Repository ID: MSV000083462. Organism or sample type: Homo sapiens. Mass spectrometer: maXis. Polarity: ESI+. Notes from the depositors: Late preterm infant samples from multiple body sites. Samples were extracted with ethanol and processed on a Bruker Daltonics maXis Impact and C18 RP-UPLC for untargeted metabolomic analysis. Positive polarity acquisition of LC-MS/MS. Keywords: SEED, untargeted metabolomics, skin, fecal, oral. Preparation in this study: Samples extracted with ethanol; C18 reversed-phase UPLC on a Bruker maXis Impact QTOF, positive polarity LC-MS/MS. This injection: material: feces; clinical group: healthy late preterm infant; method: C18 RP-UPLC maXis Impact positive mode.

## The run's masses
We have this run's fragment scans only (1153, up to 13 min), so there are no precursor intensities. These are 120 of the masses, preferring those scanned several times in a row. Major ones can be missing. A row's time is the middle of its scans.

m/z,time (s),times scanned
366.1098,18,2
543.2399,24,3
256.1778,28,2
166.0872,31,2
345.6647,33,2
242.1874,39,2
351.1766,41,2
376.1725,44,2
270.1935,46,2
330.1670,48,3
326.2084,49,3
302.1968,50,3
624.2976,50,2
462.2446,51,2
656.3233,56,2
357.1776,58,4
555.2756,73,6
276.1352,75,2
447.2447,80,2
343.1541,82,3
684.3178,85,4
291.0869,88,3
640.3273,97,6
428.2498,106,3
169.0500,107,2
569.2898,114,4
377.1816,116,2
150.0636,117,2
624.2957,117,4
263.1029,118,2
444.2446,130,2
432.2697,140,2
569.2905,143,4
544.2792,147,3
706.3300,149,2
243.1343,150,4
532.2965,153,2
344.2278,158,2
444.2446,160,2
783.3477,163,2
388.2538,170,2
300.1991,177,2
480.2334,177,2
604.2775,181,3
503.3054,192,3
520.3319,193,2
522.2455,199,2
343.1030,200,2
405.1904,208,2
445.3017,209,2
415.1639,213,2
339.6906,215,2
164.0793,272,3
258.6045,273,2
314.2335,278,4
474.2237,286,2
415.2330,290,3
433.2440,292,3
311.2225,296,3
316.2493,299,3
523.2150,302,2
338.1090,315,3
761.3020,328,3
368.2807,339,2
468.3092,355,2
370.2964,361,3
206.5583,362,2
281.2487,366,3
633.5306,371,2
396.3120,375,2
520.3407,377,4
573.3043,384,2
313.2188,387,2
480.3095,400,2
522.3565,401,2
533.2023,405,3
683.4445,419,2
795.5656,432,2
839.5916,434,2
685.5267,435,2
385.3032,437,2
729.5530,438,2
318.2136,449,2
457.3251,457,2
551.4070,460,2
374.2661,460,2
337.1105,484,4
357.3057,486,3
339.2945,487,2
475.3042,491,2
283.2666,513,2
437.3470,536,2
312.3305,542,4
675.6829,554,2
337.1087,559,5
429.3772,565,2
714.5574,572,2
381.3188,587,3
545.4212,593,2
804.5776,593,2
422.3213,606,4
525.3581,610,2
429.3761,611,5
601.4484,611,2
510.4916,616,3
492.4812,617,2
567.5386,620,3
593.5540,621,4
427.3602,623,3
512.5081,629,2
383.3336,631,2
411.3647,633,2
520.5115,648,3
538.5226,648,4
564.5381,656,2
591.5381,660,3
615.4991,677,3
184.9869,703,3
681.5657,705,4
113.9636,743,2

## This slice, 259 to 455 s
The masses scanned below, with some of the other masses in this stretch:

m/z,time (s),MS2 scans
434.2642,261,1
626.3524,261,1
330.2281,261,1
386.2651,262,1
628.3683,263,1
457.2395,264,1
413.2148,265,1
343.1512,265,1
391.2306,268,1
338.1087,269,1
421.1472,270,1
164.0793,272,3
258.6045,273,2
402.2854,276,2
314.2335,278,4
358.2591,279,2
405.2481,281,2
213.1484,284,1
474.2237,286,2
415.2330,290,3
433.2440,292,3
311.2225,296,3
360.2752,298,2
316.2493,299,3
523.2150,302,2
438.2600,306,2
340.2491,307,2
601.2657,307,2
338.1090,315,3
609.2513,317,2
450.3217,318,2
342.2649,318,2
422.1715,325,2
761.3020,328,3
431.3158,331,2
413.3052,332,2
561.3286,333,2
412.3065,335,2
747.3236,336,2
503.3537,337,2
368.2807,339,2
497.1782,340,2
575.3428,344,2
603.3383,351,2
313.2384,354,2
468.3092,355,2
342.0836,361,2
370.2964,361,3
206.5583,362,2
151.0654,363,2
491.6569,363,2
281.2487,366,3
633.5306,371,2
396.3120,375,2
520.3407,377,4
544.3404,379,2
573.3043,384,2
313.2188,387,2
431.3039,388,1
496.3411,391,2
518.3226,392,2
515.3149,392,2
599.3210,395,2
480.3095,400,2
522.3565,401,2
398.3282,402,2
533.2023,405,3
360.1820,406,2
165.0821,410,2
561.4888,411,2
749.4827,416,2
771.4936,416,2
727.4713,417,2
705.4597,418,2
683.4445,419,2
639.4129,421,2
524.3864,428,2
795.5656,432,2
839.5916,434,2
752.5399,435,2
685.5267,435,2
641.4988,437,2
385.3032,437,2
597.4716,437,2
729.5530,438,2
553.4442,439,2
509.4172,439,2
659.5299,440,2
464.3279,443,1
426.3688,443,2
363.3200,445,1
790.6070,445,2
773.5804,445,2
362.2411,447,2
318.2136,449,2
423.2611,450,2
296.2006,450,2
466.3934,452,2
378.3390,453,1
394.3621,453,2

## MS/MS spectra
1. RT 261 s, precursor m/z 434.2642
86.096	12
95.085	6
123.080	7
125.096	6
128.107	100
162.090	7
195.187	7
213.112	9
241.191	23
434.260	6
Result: Ion C23H36N3O5+, likely [M+H]+ of C23H35N3O5; structure open.
Fragment ions: 86.096 C5H12N+; 95.085 C7H11+; 123.080 C8H11O+; 125.096 C8H13O+; 128.107 C7H14NO+; 162.090 C10H12NO+; 195.187 C12H23N2+; 213.112 C11H17O4+; 241.191 C13H25N2O2+

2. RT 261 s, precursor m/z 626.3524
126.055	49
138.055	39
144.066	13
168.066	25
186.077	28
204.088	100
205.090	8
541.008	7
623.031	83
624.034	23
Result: Ion C32H52NO11+, likely [M+H]+ of C32H51NO11; structure open. A better scan would help confirm this.
Chance of each structure for C32H51NO11 [M+H]+: Glycochenodeoxycholic acid 3-glucuronide, CC(CCC(=O)NCC(=O)O)C1CCC2C3C(O)CC4CC(OC5OC(C(=O)O)C(O)C(O)C5O)CCC4(C)C3CCC12C 19%; CC(CCC(=O)NCC(=O)O)C1CCC2C3CCC4CC(OC5OC(C(=O)O)C(O)C(O)C5O)CCC4(C)C3CC(O)C12C (in silico) 8%; not listed 73%
Fragment ions: 126.055 C6H8NO2+; 138.055 C7H8NO2+; 144.066 C6H10NO3+; 168.066 C8H10NO3+; 186.077 C8H12NO4+; 204.088 C8H14NO5+

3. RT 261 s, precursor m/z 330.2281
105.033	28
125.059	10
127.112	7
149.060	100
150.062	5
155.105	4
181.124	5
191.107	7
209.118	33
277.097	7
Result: Ion C17H32NO5+, likely [M+NH4]+ of C17H28O5; structure open. A better scan would help confirm this.
Fragment ions: 105.033 C7H5O+; 125.059 C7H9O2+; 127.112 C8H15O+; 149.060 C9H9O2+; 181.124 C11H17O2+

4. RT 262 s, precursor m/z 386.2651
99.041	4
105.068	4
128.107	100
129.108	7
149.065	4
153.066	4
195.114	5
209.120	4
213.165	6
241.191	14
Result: Best ion formula, uncertain: C19H36N3O5+. A better scan would help confirm this.
Fragment ions: 128.107 C7H14NO+; 153.066 C7H9N2O2+; 195.114 C10H15N2O2+; 213.165 C16H21+; 241.191 C13H25N2O2+

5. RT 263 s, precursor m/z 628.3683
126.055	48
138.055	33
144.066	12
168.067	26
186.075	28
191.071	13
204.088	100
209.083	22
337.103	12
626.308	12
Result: Ion C32H54NO11+, likely [M+H]+ of C32H53NO11; structure open. A better scan would help confirm this.
Fragment ions: 126.055 C6H8NO2+; 138.055 C7H8NO2+; 144.066 C6H10NO3+; 168.067 C8H10NO3+; 186.075 C8H12NO4+; 191.071 C11H11O3+; 204.088 C8H14NO5+; 209.083 C11H13O4+

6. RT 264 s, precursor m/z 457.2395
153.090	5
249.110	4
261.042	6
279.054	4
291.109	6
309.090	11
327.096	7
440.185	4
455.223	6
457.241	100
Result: Not annotated.

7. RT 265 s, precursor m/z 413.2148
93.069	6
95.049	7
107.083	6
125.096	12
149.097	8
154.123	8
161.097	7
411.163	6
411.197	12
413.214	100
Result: Best ion formula, uncertain: C20H33N2O5S+. A better scan would help confirm this.
Fragment ions: 93.069 C7H9+; 95.049 C6H7O+; 107.083 C3H11N2O2+; 125.096 C8H13O+; 149.097 C10H13O+; 154.123 C9H16NO+; 161.097 C11H13O+; 413.214 precursor

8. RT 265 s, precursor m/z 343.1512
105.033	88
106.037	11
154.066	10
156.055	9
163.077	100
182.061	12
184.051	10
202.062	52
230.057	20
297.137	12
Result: [M+H]+ of C20H22O5; probably Di(propylene glycol) dibenzoate, CC(COCC(C)OC(=O)c1ccccc1)OC(=O)c1ccccc1 or a near isomer. A better scan would help confirm this.
Chance of each structure for C20H22O5 [M+H]+: Di(propylene glycol) dibenzoate, CC(COCC(C)OC(=O)c1ccccc1)OC(=O)c1ccccc1 35%; 2-(2-benzoyloxypropoxy)propyl benzoate, CC(COC(=O)c1ccccc1)OCC(C)OC(=O)c1ccccc1 18%; 3-(3-benzoyloxypropoxy)propyl benzoate, O=C(OCCCOCCCOC(=O)c1ccccc1)c1ccccc1 10%; 2-(1-benzoyloxypropan-2-yloxy)propyl benzoate, CC(COC(=O)c1ccccc1)OC(C)COC(=O)c1ccccc1 4%; not listed 33%
Fragment ions: 105.033 C7H5O+; 163.077 C10H11O2+

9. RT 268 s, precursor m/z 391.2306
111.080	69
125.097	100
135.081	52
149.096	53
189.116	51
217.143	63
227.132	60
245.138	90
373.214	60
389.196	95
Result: No annotation.

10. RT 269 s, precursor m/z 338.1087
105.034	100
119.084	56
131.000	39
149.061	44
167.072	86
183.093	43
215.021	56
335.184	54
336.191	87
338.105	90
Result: [M+Na]+ of C18H18O5; best candidate, uncertain: Diethylene glycol dibenzoate, O=C(OCCOCCOC(=O)c1ccccc1)c1ccccc1. What was isolated is the M+1 isotope of that ion.

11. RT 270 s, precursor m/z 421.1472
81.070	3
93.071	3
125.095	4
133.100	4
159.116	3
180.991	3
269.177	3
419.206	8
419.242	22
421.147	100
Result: Best ion formula, uncertain: C19H26NaO9+. A better scan would help confirm this.

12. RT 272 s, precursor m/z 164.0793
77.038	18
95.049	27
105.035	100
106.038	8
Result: Ion formula C10H11O2+; adduct and structure open. What was isolated is the M+1 isotope of that ion.

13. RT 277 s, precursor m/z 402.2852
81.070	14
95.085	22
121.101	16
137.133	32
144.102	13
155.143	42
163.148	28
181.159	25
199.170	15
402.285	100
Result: Ion C21H40NO6+, likely [M+H]+ of C21H39NO6; structure open.
Fragment ions: 81.070 C6H9+; 95.085 C7H11+; 121.101 C9H13+; 137.133 C10H17+; 144.102 C7H14NO2+; 155.143 C10H19O+; 163.148 C12H19+; 181.159 C12H21O+; 199.170 C12H23O2+; 402.285 precursor

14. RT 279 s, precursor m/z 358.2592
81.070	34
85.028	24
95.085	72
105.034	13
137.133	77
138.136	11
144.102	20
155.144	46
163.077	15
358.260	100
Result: Ion C19H36NO5+, likely [M+H]+ of C19H35NO5; structure open.
Fragment ions: 81.070 C6H9+; 85.028 C4H5O2+; 95.085 C7H11+; 105.034 C7H5O+; 137.133 C10H17+; 144.102 C7H14NO2+; 155.144 C10H19O+; 163.077 C10H11O2+; 358.260 precursor

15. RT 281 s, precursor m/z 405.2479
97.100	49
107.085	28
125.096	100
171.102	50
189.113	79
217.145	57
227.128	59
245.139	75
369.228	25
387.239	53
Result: Best ion formula, uncertain: C20H37O8+.
Fragment ions: 97.100 C7H13+; 107.085 C8H11+; 125.096 C8H13O+; 171.102 C9H15O3+; 189.113 C9H17O4+; 217.145 C11H21O4+; 227.128 C12H19O4+; 245.139 C12H21O5+; 369.228 C20H33O6+ (loss of 2 H2O); 387.239 C20H35O7+ (loss of H2O)

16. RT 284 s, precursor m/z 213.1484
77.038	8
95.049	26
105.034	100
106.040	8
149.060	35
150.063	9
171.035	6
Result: Ion formula C12H21O3+; adduct and structure open. A better scan would help confirm this.
Fragment ions: 77.038 C6H5+; 95.049 C6H7O+; 105.034 C7H5O+

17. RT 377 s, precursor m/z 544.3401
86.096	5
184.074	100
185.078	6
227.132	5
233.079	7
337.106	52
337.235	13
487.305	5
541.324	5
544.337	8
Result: [M+H]+ of LPC 20:4, C28H50NO7P (rule-based lipid annotation).
Fragment ions: 86.096 C5H12N+; 337.235 C20H33O4+

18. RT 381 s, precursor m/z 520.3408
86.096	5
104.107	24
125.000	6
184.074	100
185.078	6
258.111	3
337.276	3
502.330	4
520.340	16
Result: Fragments are those of a lysophosphatidylcholine. Mass fits LPC 18:2, C26H50NO7P, as [M+H]+.
Fragment ions: 86.096 C5H12N+; 104.107 C5H14NO+; 125.000 C2H6O4P+

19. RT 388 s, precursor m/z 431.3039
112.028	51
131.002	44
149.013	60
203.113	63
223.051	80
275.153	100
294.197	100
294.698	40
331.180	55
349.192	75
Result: Unknown.

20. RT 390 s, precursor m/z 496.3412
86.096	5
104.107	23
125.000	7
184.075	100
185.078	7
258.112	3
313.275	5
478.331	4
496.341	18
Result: [M+H]+ of LPC 16:0, C24H50NO7P (rule-based lipid annotation).
Fragment ions: 86.096 C5H12N+; 104.107 C5H14NO+; 125.000 C2H6O4P+; 313.275 C19H37O3+; 478.331 C24H49NO6P+ (loss of H2O); 496.341 precursor

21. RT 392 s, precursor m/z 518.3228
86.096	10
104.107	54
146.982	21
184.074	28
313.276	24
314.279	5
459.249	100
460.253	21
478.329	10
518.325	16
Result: Appears at about the same time as scan 20, and together they fit one molecule, C24H50NO7P, as [M+H]+ there and [M+Na]+ here. C24H50NO7P, [M+Na]+: LPC 16:0 or an isomer (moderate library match). Branching and the place of the chain on the backbone are not determined.
Fragment ions: 86.096 C5H12N+; 104.107 C5H14NO+; 146.982 C2H5NaO4P+; 313.276 C19H37O3+; 459.249 C21H41NaO7P+ (loss of C3H9N); 518.325 precursor

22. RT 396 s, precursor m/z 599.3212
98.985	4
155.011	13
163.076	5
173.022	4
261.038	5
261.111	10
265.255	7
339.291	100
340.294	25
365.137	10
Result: Ion C27H52O12P+, likely [M+H]+ of C27H51O12P; structure open.
Fragment ions: 163.076 C10H11O2+; 265.255 C18H33O+; 339.291 C21H39O3+; 365.137 C15H26O8P+

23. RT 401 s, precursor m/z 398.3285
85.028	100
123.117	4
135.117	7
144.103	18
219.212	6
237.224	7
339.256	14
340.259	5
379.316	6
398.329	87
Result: Fragments are those of a acylcarnitine. Mass fits CAR 16:1, C23H43NO4, as [M+H]+. Double-bond position and branching are not determined.
Fragment ions: 85.028 C4H5O2+; 123.117 C9H15+; 135.117 C10H15+; 144.103 C7H14NO2+; 219.212 C16H27+; 237.224 C16H29O+; 339.256 C20H35O4+ (loss of C3H9N); 398.329 precursor

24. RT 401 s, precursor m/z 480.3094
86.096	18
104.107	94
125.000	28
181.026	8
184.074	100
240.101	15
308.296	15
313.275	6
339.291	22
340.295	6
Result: Ion formula C23H47NO7P+; adduct and structure open.
Fragment ions: 86.096 C5H12N+; 104.107 C5H14NO+; 125.000 C2H6O4P+; 181.026 C5H10O5P+; 308.296 C20H38NO+; 313.275 C19H37O3+; 339.291 C21H39O3+

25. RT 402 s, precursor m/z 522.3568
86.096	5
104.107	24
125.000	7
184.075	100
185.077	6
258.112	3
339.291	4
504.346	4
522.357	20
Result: Level 3: LPC 18:1 | C26H52NO7P | [M+H]+. The chain is known only by its carbons and double bonds.
Fragment ions: 86.096 C5H12N+; 104.107 C5H14NO+; 125.000 C2H6O4P+; 339.291 C21H39O3+; 522.357 precursor

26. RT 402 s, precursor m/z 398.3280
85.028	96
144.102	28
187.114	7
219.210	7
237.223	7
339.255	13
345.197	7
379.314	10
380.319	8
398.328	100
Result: Lipid: CAR 16:1 (C23H43NO4, [M+H]+). The chain is known only by its carbons and double bonds.
Fragment ions: 85.028 C4H5O2+; 144.102 C7H14NO2+; 187.114 C13H15O+; 219.210 C16H27+; 237.223 C16H29O+; 339.255 C20H35O4+ (loss of C3H9N); 380.319 C23H42NO3+ (loss of H2O); 398.328 precursor

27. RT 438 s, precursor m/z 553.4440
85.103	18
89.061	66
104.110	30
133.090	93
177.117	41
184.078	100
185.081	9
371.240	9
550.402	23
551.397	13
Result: Best ion formula, uncertain: C28H61N2O8+. Another ion of the same compound would help confirm this.
Fragment ions: 85.103 C6H13+; 371.240 C15H35N2O8+

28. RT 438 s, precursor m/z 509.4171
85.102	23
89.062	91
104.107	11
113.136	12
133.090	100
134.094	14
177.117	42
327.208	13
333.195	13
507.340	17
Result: By mass alone: 104.107 C5H14NO+, 85.102 C6H13+.

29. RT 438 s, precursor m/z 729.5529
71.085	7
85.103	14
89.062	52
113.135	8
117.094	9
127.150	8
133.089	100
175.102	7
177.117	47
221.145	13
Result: By mass alone: 89.062 C4H9O2+, 85.103 C6H13+, 71.085 C5H11+.

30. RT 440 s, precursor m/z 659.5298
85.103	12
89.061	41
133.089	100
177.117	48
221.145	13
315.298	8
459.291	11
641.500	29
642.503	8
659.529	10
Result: Best ion formula, uncertain: C39H72NaO6+. The call may need more than this one scan. Some main peaks are unassigned, so the spectrum may be mixed.

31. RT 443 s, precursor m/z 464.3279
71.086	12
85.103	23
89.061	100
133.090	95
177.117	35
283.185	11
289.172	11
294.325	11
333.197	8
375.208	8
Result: By mass alone: 89.061 C4H9O2+, 85.103 C6H13+, 71.086 C5H11+.

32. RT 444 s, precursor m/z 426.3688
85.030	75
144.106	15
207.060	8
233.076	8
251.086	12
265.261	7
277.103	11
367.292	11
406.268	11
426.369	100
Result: Precursor loses C3H9N to 367.292. By mass alone: 85.030 C4H5O2+.

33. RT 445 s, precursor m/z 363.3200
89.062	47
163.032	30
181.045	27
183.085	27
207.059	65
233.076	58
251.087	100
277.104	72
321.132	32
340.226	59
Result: By mass alone: 89.062 C4H9O2+.

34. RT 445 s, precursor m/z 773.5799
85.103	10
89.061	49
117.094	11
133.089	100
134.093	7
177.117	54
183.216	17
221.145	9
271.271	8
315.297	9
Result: By mass alone: 89.061 C4H9O2+, 85.103 C6H13+.

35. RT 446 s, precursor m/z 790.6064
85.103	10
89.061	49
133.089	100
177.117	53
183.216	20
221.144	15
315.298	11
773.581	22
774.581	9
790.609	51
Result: Precursor loses NH3 to 773.581. By mass alone: 89.061 C4H9O2+, 85.103 C6H13+.

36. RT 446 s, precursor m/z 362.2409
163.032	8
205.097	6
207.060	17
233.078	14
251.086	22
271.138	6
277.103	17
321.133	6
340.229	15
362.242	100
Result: Unknown.

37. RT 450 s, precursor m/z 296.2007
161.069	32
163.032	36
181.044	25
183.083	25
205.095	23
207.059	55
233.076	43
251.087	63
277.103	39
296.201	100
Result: Unassigned.

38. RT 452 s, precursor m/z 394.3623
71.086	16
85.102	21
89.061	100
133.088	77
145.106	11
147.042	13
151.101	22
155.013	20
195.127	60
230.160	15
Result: By mass alone: 89.061 C4H9O2+, 85.102 C6H13+, 71.086 C5H11+.

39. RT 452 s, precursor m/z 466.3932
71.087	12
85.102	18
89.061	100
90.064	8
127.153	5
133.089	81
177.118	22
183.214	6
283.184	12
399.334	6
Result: By mass alone: 89.061 C4H9O2+, 85.102 C6H13+, 71.087 C5H11+.

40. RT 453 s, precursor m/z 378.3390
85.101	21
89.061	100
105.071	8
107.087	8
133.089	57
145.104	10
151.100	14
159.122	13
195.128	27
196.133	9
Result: By mass alone: 107.087 C8H11+, 89.061 C4H9O2+, 85.101 C6H13+.

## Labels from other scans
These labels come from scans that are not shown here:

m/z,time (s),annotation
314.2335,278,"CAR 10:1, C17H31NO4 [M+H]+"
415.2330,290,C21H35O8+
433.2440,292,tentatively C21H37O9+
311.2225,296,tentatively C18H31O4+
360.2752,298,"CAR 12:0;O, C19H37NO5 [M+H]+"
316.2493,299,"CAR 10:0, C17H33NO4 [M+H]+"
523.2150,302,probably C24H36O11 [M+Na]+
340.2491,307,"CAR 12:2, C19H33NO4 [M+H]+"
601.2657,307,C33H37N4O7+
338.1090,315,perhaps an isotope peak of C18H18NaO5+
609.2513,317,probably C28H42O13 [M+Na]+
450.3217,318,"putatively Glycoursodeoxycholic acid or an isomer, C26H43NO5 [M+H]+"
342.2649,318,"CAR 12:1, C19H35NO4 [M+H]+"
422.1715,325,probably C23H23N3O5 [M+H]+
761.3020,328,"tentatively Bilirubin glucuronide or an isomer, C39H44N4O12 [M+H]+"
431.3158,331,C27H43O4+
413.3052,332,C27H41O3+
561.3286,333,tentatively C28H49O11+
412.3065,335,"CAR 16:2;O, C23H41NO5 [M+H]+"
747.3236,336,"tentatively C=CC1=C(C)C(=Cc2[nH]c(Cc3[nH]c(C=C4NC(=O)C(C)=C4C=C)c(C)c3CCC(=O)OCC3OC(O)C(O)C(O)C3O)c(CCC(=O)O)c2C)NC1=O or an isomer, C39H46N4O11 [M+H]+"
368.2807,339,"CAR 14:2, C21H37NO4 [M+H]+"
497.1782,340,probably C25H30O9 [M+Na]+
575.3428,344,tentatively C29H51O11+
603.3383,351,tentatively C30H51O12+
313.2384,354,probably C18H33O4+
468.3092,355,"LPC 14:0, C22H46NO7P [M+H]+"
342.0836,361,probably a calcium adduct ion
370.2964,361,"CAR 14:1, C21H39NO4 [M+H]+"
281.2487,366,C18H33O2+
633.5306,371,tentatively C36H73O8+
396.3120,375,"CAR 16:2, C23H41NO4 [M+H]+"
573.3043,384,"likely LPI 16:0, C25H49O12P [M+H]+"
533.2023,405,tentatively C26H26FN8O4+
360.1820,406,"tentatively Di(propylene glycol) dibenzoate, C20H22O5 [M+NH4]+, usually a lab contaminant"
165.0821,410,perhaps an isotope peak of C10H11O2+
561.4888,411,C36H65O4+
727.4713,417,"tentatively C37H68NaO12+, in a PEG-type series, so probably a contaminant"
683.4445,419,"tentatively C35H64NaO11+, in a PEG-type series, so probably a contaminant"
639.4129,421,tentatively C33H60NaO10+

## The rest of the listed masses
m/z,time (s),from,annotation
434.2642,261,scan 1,probably C23H35N3O5 [M+H]+
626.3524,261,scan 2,probably C32H51NO11 [M+H]+
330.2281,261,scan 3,probably C17H28O5 [M+NH4]+
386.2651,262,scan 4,tentatively C19H36N3O5+
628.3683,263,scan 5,probably C32H53NO11 [M+H]+
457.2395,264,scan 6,no label
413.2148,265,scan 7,tentatively C20H33N2O5S+
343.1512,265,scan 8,"likely Di(propylene glycol) dibenzoate or an isomer, C20H22O5 [M+H]+, usually a lab contaminant"
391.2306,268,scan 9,no label
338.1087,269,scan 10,perhaps an isotope peak of C18H18NaO5+
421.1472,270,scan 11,tentatively C19H26NaO9+
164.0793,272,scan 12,perhaps an isotope peak of C10H11O2+
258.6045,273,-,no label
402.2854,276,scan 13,probably C21H39NO6 [M+H]+
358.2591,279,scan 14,probably C19H35NO5 [M+H]+
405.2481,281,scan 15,tentatively C20H37O8+
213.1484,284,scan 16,probably C12H21O3+
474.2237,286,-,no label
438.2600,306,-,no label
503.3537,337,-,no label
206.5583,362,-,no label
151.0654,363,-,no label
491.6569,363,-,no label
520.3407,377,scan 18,"LPC 18:2, C26H50NO7P [M+H]+"
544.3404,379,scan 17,"LPC 20:4, C28H50NO7P [M+H]+"
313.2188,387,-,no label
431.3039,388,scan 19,no label
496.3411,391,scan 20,"LPC 16:0, C24H50NO7P [M+H]+"
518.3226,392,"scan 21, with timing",probably [M+Na]+ of the molecule that gives 496.3411 (LPC 16:0)
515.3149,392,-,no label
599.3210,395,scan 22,probably C27H51O12P [M+H]+
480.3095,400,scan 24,C23H47NO7P+
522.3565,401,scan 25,"LPC 18:1, C26H52NO7P [M+H]+"
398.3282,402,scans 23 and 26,"CAR 16:1, C23H43NO4 [M+H]+"
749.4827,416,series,"likely a PEG-type polymer or detergent, in a series with steps of C2H4O"
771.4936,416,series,"likely a PEG-type polymer or detergent, in a series with steps of C2H4O"
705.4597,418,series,"likely a PEG-type polymer or detergent, in a series with steps of C2H4O"
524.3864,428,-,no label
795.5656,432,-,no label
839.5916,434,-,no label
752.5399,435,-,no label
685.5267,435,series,"likely a PEG-type polymer or detergent, in a series with steps of C2H4O"
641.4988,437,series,"likely a PEG-type polymer or detergent, in a series with steps of C2H4O"
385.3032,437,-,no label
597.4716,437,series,"likely a PEG-type polymer or detergent, in a series with steps of C2H4O"
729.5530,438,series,"likely a PEG-type polymer or detergent, in a series with steps of C2H4O"
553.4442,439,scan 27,tentatively C28H61N2O8+
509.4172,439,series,"likely a PEG-type polymer or detergent, in a series with steps of C2H4O"
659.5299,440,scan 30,tentatively C39H72NaO6+ (the spectrum may be mixed)
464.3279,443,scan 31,no label
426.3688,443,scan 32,no label
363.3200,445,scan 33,no label
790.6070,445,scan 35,no label
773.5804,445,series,"likely a PEG-type polymer or detergent, in a series with steps of C2H4O"
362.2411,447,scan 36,no label
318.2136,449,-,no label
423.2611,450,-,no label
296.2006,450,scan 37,no label
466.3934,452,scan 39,no label
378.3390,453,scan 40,no label
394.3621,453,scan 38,no label

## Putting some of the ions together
- At 391 s, 2 masses probably come from one molecule, LPC 16:0 (C24H50NO7P): 496.3411 [M+H]+ and 518.3226 [M+Na]+.